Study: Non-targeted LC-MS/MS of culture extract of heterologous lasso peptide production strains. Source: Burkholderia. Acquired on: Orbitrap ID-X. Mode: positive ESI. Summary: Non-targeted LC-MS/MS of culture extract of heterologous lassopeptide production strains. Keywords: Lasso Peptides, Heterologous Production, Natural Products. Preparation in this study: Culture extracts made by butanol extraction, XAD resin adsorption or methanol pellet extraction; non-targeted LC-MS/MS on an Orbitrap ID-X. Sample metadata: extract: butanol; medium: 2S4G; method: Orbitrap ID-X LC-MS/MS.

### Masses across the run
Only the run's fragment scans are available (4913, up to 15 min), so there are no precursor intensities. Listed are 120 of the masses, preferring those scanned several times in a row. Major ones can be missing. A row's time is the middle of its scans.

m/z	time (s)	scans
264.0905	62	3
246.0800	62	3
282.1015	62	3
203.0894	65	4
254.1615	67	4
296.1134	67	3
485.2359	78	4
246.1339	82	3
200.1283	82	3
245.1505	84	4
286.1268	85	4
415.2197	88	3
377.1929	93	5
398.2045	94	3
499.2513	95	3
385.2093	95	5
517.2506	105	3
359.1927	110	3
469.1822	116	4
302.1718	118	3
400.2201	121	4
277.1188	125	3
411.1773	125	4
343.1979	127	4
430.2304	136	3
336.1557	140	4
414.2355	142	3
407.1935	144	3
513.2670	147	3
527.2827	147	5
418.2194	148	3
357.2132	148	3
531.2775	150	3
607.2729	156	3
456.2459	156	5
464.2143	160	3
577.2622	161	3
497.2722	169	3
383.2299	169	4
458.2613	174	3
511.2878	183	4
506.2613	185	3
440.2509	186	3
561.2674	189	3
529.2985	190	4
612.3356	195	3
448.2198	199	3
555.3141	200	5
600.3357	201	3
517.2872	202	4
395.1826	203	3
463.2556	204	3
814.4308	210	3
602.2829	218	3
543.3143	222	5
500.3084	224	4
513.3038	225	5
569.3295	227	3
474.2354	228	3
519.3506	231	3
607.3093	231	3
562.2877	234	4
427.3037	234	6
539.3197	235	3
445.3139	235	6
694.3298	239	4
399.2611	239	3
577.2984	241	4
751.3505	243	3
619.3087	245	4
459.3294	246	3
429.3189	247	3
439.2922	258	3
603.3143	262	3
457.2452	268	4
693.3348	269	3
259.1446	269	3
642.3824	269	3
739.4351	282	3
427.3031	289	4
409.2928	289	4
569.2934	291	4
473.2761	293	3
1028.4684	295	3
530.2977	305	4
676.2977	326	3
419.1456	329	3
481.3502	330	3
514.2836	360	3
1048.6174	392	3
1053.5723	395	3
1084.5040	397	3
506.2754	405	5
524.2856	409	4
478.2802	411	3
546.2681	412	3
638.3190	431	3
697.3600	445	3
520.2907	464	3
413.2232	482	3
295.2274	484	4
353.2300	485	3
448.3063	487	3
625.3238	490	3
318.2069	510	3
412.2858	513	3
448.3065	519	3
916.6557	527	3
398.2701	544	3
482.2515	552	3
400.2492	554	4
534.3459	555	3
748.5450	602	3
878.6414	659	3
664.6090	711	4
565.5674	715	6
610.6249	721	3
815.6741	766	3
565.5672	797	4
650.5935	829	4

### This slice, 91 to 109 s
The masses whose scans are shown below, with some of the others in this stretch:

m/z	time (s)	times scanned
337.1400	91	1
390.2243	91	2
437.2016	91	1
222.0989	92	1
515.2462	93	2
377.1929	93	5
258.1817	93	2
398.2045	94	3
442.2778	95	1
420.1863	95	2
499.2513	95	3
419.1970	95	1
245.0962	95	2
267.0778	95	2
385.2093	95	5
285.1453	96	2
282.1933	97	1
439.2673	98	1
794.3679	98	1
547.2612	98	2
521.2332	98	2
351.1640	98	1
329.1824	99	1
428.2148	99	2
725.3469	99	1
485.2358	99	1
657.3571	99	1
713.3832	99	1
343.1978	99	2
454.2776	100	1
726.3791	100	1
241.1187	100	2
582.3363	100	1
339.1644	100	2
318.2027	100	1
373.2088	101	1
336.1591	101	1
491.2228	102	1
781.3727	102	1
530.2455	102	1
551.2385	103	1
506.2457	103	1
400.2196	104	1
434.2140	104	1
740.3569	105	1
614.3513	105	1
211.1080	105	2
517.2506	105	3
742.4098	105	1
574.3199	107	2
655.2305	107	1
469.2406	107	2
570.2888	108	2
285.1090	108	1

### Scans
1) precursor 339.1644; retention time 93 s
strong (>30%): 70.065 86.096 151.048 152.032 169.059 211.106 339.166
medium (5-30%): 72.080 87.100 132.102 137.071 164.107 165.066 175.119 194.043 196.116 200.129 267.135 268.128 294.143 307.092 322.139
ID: C13H24N4NaO5+; most likely C13H24N4O5 as [M+Na]+. No structure assigned. This ion alone may not settle the call.
Assigned peaks: m/z 339.166 precursor; m/z 294.143 C12H21N3NaO4+ (loss of CH3NO); m/z 268.128 C10H19N3NaO4+ (loss of C3H5NO); m/z 211.106 C8H16N2NaO3+; m/z 200.129 C11H17N2Na+•; m/z 194.043 C7H9NNaO4+; m/z 175.119 C6H15N4O2+; m/z 169.059 C5H10N2NaO3+; m/z 165.066 C8H9N2O2+; m/z 164.107 C10H14NO+; m/z 152.032 C5H7NNaO3+; m/z 151.048 C5H8N2NaO2+; m/z 137.071 C7H9N2O+; m/z 132.102 C6H14NO2+; m/z 86.096 C5H12N+; m/z 72.080 C4H10N+; m/z 70.065 C4H8N+

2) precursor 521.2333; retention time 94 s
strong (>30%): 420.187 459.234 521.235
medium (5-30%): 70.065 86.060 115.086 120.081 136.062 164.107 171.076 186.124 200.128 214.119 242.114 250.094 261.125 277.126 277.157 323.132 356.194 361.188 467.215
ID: C21H34N6NaO8+; most likely C21H34N6O8 as [M+Na]+. No structure assigned. Likely class: Polypeptides. This ion alone may not settle the call.
Assigned peaks: m/z 521.235 precursor; m/z 467.215 C21H31N4O8+ (loss of H3N2Na); m/z 459.234 C20H32N6NaO5+ (loss of CH2O3); m/z 420.187 C19H26N5O6+; m/z 361.188 C18H25N4O4+; m/z 261.125 C17H18NaO+; m/z 250.094 C10H12N5O3+; m/z 242.114 C10H16N3O4+; m/z 214.119 C9H16N3O3+; m/z 200.128 C10H18NO3+; m/z 186.124 C8H16N3O2+; m/z 171.076 C7H11N2O3+; m/z 164.107 C10H14NO+; m/z 136.062 C5H6N5+; m/z 120.081 C8H10N+; m/z 115.086 C5H11N2O+; m/z 86.060 C4H8NO+; m/z 70.065 C4H8N+

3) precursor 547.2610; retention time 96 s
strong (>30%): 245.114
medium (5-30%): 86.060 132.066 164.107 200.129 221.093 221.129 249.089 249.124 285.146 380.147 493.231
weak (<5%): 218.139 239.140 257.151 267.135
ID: Ranked ion formulas (unconfirmed): C23H39N4O11+ 0.11. By mass alone: 164.107 C10H14NO+, 132.066 C5H10NO3+, 86.060 C4H8NO+.

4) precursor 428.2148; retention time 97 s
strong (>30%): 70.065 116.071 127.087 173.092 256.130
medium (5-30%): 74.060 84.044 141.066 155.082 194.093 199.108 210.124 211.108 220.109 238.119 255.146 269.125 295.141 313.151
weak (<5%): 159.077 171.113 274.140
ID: C18H30N5O7+; most likely C18H29N5O7 as [M+H]+. No structure assigned. Likely class: Polypeptides.
Assigned peaks: m/z 313.151 C13H21N4O5+; m/z 295.141 C13H19N4O4+; m/z 274.140 C11H20N3O5+; m/z 269.125 C11H17N4O4+; m/z 256.130 C11H18N3O4+; m/z 255.146 C11H19N4O3+; m/z 238.119 C11H16N3O3+; m/z 220.109 C11H14N3O2+; m/z 211.108 C10H15N2O3+; m/z 210.124 C10H16N3O2+; m/z 199.108 C9H15N2O3+; m/z 194.093 C9H12N3O2+; m/z 173.092 C7H13N2O3+; m/z 171.113 C8H15N2O2+; m/z 159.077 C6H11N2O3+; m/z 155.082 C7H11N2O2+; m/z 141.066 C6H9N2O2+; m/z 127.087 C6H11N2O+; m/z 116.071 C5H10NO2+; m/z 84.044 C4H6NO+; m/z 74.060 C3H8NO+; m/z 70.065 C4H8N+
Structure candidates for C18H29N5O7 [M+H]+, most likely first: CC(O)C(NC(=O)C1CCCN1C(=O)CN)C(=O)NCC(=O)N1CCCC1C(=O)O (in silico), p=18%; none of these, p=82%

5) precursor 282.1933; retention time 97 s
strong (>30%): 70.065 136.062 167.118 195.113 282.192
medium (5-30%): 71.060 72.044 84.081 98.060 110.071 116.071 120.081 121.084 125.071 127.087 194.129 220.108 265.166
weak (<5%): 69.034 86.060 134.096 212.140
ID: Ranked ion formulas (unconfirmed): C13H24N5O2+ 0.75. Top candidate: [M+H]+ of C13H23N5O2. Assuming C13H24N5O2+: fragment formulas: 265.166 C13H21N4O2+, 195.113 C10H15N2O2+, 194.129 C10H16N3O+, 167.118 C9H15N2O+, 136.062 C5H6N5+, 134.096 C9H12N+, 127.087 C6H11N2O+, 125.071 C6H9N2O+, 120.081 C8H10N+, 116.071 C5H10NO2+, 110.071 C5H8N3+, 98.060 C5H8NO+, 84.081 C5H10N+, 72.044 C3H6NO+, 71.060 C3H7N2+, 70.065 C4H8N+.

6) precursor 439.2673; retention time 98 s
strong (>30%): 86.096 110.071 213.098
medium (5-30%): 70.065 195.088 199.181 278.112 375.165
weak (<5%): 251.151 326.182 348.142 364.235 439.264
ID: C20H35N6O5+; most likely C20H34N6O5 as [M+H]+. No structure assigned. Likely class: Polypeptides.
Assigned peaks: m/z 439.264 precursor; m/z 364.235 C18H30N5O3+ (loss of C2H5NO2); m/z 251.151 C12H19N4O2+; m/z 213.098 C8H13N4O3+; m/z 199.181 C11H23N2O+; m/z 195.088 C8H11N4O2+; m/z 110.071 C5H8N3+; m/z 86.096 C5H12N+; m/z 70.065 C4H8N+
Structure candidates for C20H34N6O5 [M+H]+, most likely first: CCC(C)C(N)C(=O)NC(C(=O)NC(Cc1cnc[nH]1)C(=O)NCC(=O)O)C(C)CC (in silico), p=4%; CCC(C)C(NC(=O)C(N)CC(C)C)C(=O)NC(Cc1cnc[nH]1)C(=O)NCC(=O)O (in silico), p=3%; CC(C)CC(N)C(=O)NC(CC(C)C)C(=O)NC(Cc1cnc[nH]1)C(=O)NCC(=O)O (in silico), p=3%; CCC(C)C(N)C(=O)NC(CC(C)C)C(=O)NC(Cc1cnc[nH]1)C(=O)NCC(=O)O (in silico), p=3%; none of these, p=87%

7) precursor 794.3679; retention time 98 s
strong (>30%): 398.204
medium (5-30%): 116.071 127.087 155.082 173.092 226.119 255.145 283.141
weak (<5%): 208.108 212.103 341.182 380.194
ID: By mass alone: 173.092 C7H13N2O3+, 155.082 C7H11N2O2+, 127.087 C6H11N2O+, 116.071 C5H10NO2+.

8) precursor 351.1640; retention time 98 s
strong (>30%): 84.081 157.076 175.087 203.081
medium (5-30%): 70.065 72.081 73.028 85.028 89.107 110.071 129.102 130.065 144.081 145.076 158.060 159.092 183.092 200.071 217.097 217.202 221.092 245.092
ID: C14H24N4NaO5+; most likely C14H24N4O5 as [M+Na]+. No structure assigned. Likely class: Polypeptides. This scan alone may not settle the call.
Assigned peaks: m/z 245.092 C13H13N2O3+; m/z 221.092 C11H13N2O3+; m/z 217.097 C12H13N2O2+; m/z 203.081 C11H11N2O2+; m/z 200.071 C12H10NO2+; m/z 183.092 C12H11N2+; m/z 175.087 C10H11N2O+; m/z 159.092 C10H11N2+; m/z 158.060 C10H8NO+; m/z 157.076 C10H9N2+; m/z 145.076 C9H9N2+; m/z 144.081 C10H10N+; m/z 130.065 C9H8N+; m/z 129.102 C6H13N2O+; m/z 110.071 C5H8N3+; m/z 89.107 C4H13N2+; m/z 85.028 C4H5O2+; m/z 84.081 C5H10N+; m/z 73.028 C3H5O2+; m/z 72.081 C4H10N+; m/z 70.065 C4H8N+
Structure candidates for C14H24N4O5 [M+Na]+, most likely first: CC(C)C(NC(=O)C1CCCN1C(=O)CN)C(=O)NCC(=O)O (in silico), p=15%; CC(C)C(NC(=O)CNC(=O)C1CCCN1)C(=O)NCC(=O)O (in silico), p=3%; none of these, p=82%

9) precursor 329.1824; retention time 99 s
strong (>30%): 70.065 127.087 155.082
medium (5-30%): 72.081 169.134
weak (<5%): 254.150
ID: Comes out with scan 8, and the two masses fit one molecule, C14H24N4O5, as [M+Na]+ there and [M+H]+ here. So this ion is probably C14H25N4O5+.
Assigned peaks: m/z 169.134 C9H17N2O+; m/z 155.082 C7H11N2O2+; m/z 127.087 C6H11N2O+; m/z 72.081 C4H10N+; m/z 70.065 C4H8N+
Structure candidates for C14H24N4O5 [M+H]+, most likely first: CC(C)C(NC(=O)C1CCCN1C(=O)CN)C(=O)NCC(=O)O (in silico), p=20%; none of these, p=80%

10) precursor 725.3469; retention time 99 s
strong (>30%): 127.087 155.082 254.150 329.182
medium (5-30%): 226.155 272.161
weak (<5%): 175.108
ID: Ranked ion formulas (unconfirmed): C30H53N4O16+ 0.13. By mass alone: 155.082 C7H11N2O2+, 127.087 C6H11N2O+.

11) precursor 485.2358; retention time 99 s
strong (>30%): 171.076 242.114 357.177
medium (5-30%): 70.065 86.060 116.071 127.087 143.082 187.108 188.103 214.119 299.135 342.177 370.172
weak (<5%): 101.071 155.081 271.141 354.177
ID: C20H33N6O8+; most likely C20H32N6O8 as [M+H]+. No structure assigned.
Assigned peaks: m/z 370.172 C15H24N5O6+; m/z 357.177 C15H25N4O6+; m/z 354.177 C15H24N5O5+; m/z 342.177 C14H24N5O5+; m/z 299.135 C12H19N4O5+; m/z 242.114 C10H16N3O4+; m/z 214.119 C9H16N3O3+; m/z 188.103 C7H14N3O3+; m/z 187.108 C8H15N2O3+; m/z 171.076 C7H11N2O3+; m/z 155.081 C7H11N2O2+; m/z 143.082 C6H11N2O2+; m/z 127.087 C6H11N2O+; m/z 116.071 C5H10NO2+; m/z 86.060 C4H8NO+; m/z 70.065 C4H8N+

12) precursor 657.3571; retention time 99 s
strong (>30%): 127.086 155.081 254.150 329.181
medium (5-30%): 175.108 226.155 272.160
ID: Comes out with scan 8, and together they fit one molecule, C14H24N4O5, as [M+Na]+ there and [2M+H]+ here. So this ion is probably C28H49N8O10+.
Assigned peaks: m/z 272.160 C12H22N3O4+; m/z 254.150 C12H20N3O3+; m/z 226.155 C11H20N3O2+; m/z 175.108 C7H15N2O3+; m/z 155.081 C7H11N2O2+; m/z 127.086 C6H11N2O+

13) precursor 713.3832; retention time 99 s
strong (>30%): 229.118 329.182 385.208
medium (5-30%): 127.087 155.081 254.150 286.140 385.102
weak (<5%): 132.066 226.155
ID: By mass alone: 155.081 C7H11N2O2+, 127.087 C6H11N2O+.

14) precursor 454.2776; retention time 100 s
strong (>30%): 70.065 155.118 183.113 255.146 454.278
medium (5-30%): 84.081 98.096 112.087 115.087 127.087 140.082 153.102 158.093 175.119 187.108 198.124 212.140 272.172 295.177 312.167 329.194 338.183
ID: C20H36N7O5+; most likely C20H35N7O5 as [M+H]+. No structure assigned.
Assigned peaks: m/z 454.278 precursor; m/z 338.183 C15H24N5O4+; m/z 329.194 C13H25N6O4+; m/z 312.167 C13H22N5O4+; m/z 295.177 C14H23N4O3+; m/z 272.172 C11H22N5O3+; m/z 255.146 C11H19N4O3+; m/z 212.140 C10H18N3O2+; m/z 198.124 C9H16N3O2+; m/z 187.108 C8H15N2O3+; m/z 183.113 C9H15N2O2+; m/z 175.119 C6H15N4O2+; m/z 158.093 C6H12N3O2+; m/z 155.118 C8H15N2O+; m/z 153.102 C8H13N2O+; m/z 140.082 C6H10N3O+; m/z 127.087 C6H11N2O+; m/z 115.087 C5H11N2O+; m/z 112.087 C5H10N3+; m/z 98.096 C6H12N+; m/z 84.081 C5H10N+; m/z 70.065 C4H8N+

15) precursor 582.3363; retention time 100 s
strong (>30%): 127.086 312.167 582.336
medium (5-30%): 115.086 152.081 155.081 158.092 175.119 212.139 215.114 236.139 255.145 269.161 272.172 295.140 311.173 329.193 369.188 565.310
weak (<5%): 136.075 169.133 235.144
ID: C25H44N9O7+; most likely C25H43N9O7 as [M+H]+. No structure assigned. Likely class: Polypeptides.
Assigned peaks: m/z 582.336 precursor; m/z 565.310 C25H41N8O7+ (loss of NH3); m/z 369.188 C15H25N6O5+; m/z 329.193 C13H25N6O4+; m/z 312.167 C13H22N5O4+; m/z 311.173 C15H19N8+; m/z 295.140 C13H19N4O4+; m/z 272.172 C11H22N5O3+; m/z 269.161 C12H21N4O3+; m/z 255.145 C11H19N4O3+; m/z 236.139 C12H18N3O2+; m/z 235.144 C13H19N2O2+; m/z 215.114 C8H15N4O3+; m/z 212.139 C10H18N3O2+; m/z 175.119 C6H15N4O2+; m/z 169.133 C9H17N2O+; m/z 158.092 C6H12N3O2+; m/z 155.081 C7H11N2O2+; m/z 152.081 C7H10N3O+; m/z 136.075 C8H10NO+; m/z 127.086 C6H11N2O+; m/z 115.086 C5H11N2O+

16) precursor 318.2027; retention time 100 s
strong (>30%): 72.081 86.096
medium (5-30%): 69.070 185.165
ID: C14H28N3O5+; most likely C14H27N3O5 as [M+H]+. No structure assigned. Likely class: Polypeptides.
Assigned peaks: m/z 185.165 C10H21N2O+; m/z 86.096 C5H12N+; m/z 72.081 C4H10N+; m/z 69.070 C5H9+
Structure candidates for C14H27N3O5 [M+H]+, most likely first: Val-Ile-Ser, CCC(C)C(NC(=O)C(N)C(C)C)C(=O)NC(CO)C(=O)O, p=13%; Val-Leu-Ser, CC(C)CC(NC(=O)C(N)C(C)C)C(=O)NC(CO)C(=O)O, p=6%; Ile-Val-Ser, CCC(C)C(N)C(=O)NC(C(=O)NC(CO)C(=O)O)C(C)C, p=6%; Leu-Val-Ser, CC(C)CC(N)C(=O)NC(C(=O)NC(CO)C(=O)O)C(C)C, p=3%; none of these, p=72%

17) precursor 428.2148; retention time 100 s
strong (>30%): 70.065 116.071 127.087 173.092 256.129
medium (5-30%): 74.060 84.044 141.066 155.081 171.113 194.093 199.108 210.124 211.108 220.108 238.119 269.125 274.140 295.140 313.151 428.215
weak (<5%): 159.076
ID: C18H30N5O7+; most likely C18H29N5O7 as [M+H]+. No structure assigned.
Assigned peaks: m/z 428.215 precursor; m/z 313.151 C13H21N4O5+; m/z 295.140 C13H19N4O4+; m/z 274.140 C11H20N3O5+; m/z 269.125 C11H17N4O4+; m/z 256.129 C11H18N3O4+; m/z 238.119 C11H16N3O3+; m/z 220.108 C11H14N3O2+; m/z 211.108 C10H15N2O3+; m/z 210.124 C10H16N3O2+; m/z 199.108 C9H15N2O3+; m/z 194.093 C9H12N3O2+; m/z 173.092 C7H13N2O3+; m/z 171.113 C8H15N2O2+; m/z 159.076 C6H11N2O3+; m/z 155.081 C7H11N2O2+; m/z 141.066 C6H9N2O2+; m/z 127.087 C6H11N2O+; m/z 116.071 C5H10NO2+; m/z 84.044 C4H6NO+; m/z 74.060 C3H8NO+; m/z 70.065 C4H8N+
Structure candidates for C18H29N5O7 [M+H]+, most likely first: CC(O)C(NC(=O)C1CCCN1C(=O)CN)C(=O)NCC(=O)N1CCCC1C(=O)O (in silico), p=18%; none of these, p=82%

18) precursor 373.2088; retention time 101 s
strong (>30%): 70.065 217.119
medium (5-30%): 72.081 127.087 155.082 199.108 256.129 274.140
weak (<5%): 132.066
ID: C16H29N4O6+; most likely C16H28N4O6 as [M+H]+. No structure assigned. Likely class: Polypeptides.
Assigned peaks: m/z 274.140 C11H20N3O5+ (loss of C5H9NO); m/z 256.129 C11H18N3O4+; m/z 217.119 C9H17N2O4+; m/z 199.108 C9H15N2O3+; m/z 155.082 C7H11N2O2+; m/z 127.087 C6H11N2O+; m/z 72.081 C4H10N+; m/z 70.065 C4H8N+
Structure candidates for C16H28N4O6 [M+H]+, most likely first: CC(C)C(N)C(=O)NCC(=O)N1CCCC1C(=O)NC(C(=O)O)C(C)O (in silico), p=16%; none of these, p=84%

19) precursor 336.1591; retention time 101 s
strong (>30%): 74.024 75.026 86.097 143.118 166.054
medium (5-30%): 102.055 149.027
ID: C13H26N3O5S+; most likely C13H25N3O5S as [M+H]+. No structure assigned. Likely class: Polypeptides.
Assigned peaks: m/z 166.054 C5H12NO3S+; m/z 149.027 C5H9O3S+; m/z 143.118 C7H15N2O+; m/z 102.055 C4H8NO2+; m/z 86.097 C5H12N+; m/z 75.026 C3H7S+; m/z 74.024 C2H4NO2+
Structure candidates for C13H25N3O5S [M+H]+, most likely first: CC(C)CC(NC(=O)CN)C(=O)NC(CCS(C)=O)C(=O)O (in silico), p=5%; CCC(C)C(NC(=O)CN)C(=O)NC(CCS(C)=O)C(=O)O (in silico), p=5%; none of these, p=90%

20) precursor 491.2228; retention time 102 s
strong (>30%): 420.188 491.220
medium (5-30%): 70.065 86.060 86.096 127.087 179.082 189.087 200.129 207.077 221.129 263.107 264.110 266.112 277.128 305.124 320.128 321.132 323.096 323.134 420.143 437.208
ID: [M+Na]+ of C20H32N6O7; a weak lead is CC(NC(=O)C1CCCN1C(=O)CNC(=O)C(C)NC(=O)C1CCCN1C(=O)CN)C(=O)O or something close to it. Likely class: Polypeptides. This ion alone may not settle the call.
Assigned peaks: m/z 491.220 precursor; m/z 420.188 C19H26N5O6+; m/z 323.096 C11H16N4NaO6+; m/z 320.128 C18H16N4O2+•; m/z 305.124 C14H17N4O4+; m/z 264.110 C11H14N5O3+; m/z 221.129 C12H17N2O2+; m/z 207.077 C10H11N2O3+; m/z 200.129 C10H18NO3+; m/z 189.087 C7H13N2O4+; m/z 179.082 C9H11N2O2+; m/z 127.087 C6H11N2O+; m/z 86.096 C5H12N+; m/z 86.060 C4H8NO+; m/z 70.065 C4H8N+

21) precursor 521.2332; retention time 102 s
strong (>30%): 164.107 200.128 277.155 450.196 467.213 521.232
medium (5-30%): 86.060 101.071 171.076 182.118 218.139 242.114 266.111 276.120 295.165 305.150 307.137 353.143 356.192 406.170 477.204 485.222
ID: C21H34N6NaO8+; most likely C21H34N6O8 as [M+Na]+. No structure assigned. Likely class: Polypeptides. This ion alone may not settle the call.
Assigned peaks: m/z 521.232 precursor; m/z 467.213 C21H31N4O8+ (loss of H3N2Na); m/z 450.196 C18H29N5NaO7+ (loss of C3H5NO); m/z 406.170 C16H25N5NaO6+; m/z 277.155 C15H21N2O3+; m/z 266.111 C10H17N3NaO4+; m/z 242.114 C10H16N3O4+; m/z 218.139 C10H20NO4+; m/z 200.128 C10H18NO3+; m/z 182.118 C10H16NO2+; m/z 171.076 C7H11N2O3+; m/z 164.107 C10H14NO+; m/z 101.071 C4H9N2O+; m/z 86.060 C4H8NO+

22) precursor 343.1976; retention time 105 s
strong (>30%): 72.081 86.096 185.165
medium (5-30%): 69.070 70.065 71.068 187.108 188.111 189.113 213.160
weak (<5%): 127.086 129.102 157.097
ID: Best ion formula, uncertain: C15H27N4O5+.
Assigned peaks: m/z 213.160 C11H21N2O2+; m/z 189.113 C9H17O4+; m/z 187.108 C8H15N2O3+; m/z 185.165 C10H21N2O+; m/z 127.086 C6H11N2O+; m/z 86.096 C5H12N+; m/z 72.081 C4H10N+; m/z 70.065 C4H8N+; m/z 69.070 C5H9+

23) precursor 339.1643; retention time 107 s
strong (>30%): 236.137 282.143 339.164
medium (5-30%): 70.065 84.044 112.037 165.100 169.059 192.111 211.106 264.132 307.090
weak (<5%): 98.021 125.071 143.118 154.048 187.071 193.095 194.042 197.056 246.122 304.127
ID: C13H24N4NaO5+; most likely C13H24N4O5 as [M+Na]+. No structure assigned. Likely class: Polypeptides.
Assigned peaks: m/z 339.164 precursor; m/z 282.143 C11H21N3NaO4+ (loss of C2H3NO); m/z 264.132 C11H19N3NaO3+ (loss of C2H5NO2); m/z 246.122 C11H17N3NaO2+ (loss of C2H7NO3); m/z 236.137 C10H19N3NaO2+; m/z 211.106 C8H16N2NaO3+; m/z 197.056 C8H9N2O4+; m/z 194.042 C7H9NNaO4+; m/z 193.095 C8H14N2NaO2+; m/z 192.111 C8H15N3NaO+; m/z 187.071 C7H11N2O4+; m/z 169.059 C5H10N2NaO3+; m/z 165.100 C7H14N2NaO+; m/z 143.118 C7H15N2O+; m/z 125.071 C6H9N2O+; m/z 112.037 C3H7NNaO2+; m/z 98.021 C2H5NNaO2+; m/z 84.044 C4H6NO+; m/z 70.065 C4H8N+

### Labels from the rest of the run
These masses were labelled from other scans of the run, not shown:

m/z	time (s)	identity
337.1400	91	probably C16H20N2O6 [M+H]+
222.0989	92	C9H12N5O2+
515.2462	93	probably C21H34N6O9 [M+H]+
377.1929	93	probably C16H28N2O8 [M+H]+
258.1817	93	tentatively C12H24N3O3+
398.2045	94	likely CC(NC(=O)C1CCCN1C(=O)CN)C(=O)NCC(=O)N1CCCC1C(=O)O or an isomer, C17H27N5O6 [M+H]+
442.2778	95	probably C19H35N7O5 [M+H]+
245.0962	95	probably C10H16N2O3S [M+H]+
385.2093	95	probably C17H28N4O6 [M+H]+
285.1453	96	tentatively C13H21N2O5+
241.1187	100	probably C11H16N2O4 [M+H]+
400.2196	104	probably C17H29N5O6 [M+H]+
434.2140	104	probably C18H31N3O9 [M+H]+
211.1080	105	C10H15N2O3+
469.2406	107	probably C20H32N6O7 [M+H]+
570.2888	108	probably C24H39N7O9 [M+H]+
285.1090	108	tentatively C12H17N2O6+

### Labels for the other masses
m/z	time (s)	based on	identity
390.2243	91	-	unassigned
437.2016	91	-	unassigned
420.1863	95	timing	probably [M+Na]+ of the molecule that gives 398.2045 (C17H27N5O6)
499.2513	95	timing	probably [M+H]+ of the molecule that gives 521.2332 (C21H34N6O8)
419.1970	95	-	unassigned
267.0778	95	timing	probably [M+Na]+ of the molecule that gives 245.0962 (C10H16N2O3S)
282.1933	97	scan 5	unassigned
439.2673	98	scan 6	probably C20H34N6O5 [M+H]+
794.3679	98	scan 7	unassigned
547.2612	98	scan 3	unassigned
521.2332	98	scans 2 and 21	probably C21H34N6O8 [M+Na]+
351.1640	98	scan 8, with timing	probably [M+Na]+ of the molecule that gives 329.1824 (C14H24N4O5)
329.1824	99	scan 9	probably C14H24N4O5 [M+H]+
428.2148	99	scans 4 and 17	probably C18H29N5O7 [M+H]+
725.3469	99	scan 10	unassigned
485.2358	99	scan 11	probably C20H32N6O8 [M+H]+
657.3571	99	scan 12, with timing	probably [2M+H]+ of the molecule that gives 329.1824 (C14H24N4O5)
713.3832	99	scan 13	unassigned
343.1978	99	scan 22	tentatively C15H27N4O5+
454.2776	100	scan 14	probably C20H35N7O5 [M+H]+
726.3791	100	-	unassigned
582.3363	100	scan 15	probably C25H43N9O7 [M+H]+
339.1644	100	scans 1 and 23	probably C13H24N4O5 [M+Na]+
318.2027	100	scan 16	probably C14H27N3O5 [M+H]+
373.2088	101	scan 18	probably C16H28N4O6 [M+H]+
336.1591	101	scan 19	probably C13H25N3O5S [M+H]+
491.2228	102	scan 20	tentatively CC(NC(=O)C1CCCN1C(=O)CNC(=O)C(C)NC(=O)C1CCCN1C(=O)CN)C(=O)O or an isomer, C20H32N6O7 [M+Na]+
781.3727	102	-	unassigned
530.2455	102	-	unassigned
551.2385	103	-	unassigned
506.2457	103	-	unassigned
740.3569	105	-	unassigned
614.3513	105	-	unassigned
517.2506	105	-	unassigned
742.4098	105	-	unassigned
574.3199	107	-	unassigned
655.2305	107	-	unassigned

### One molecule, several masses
- At 94 s, 2 masses probably come from one molecule, likely CC(NC(=O)C1CCCN1C(=O)CN)C(=O)NCC(=O)N1CCCC1C(=O)O or an isomer (C17H27N5O6): 398.2045 [M+H]+ and 420.1863 [M+Na]+.
- At 95 s, 2 masses probably come from one molecule, C10H16N2O3S: 245.0962 [M+H]+ and 267.0778 [M+Na]+.
- At 98 s, 2 masses probably come from one molecule, C21H34N6O8: 521.2332 [M+Na]+ and 499.2513 [M+H]+.
- At 99 s, 3 masses probably come from one molecule, C14H24N4O5: 329.1824 [M+H]+, 351.1640 [M+Na]+ and 657.3571 [2M+H]+.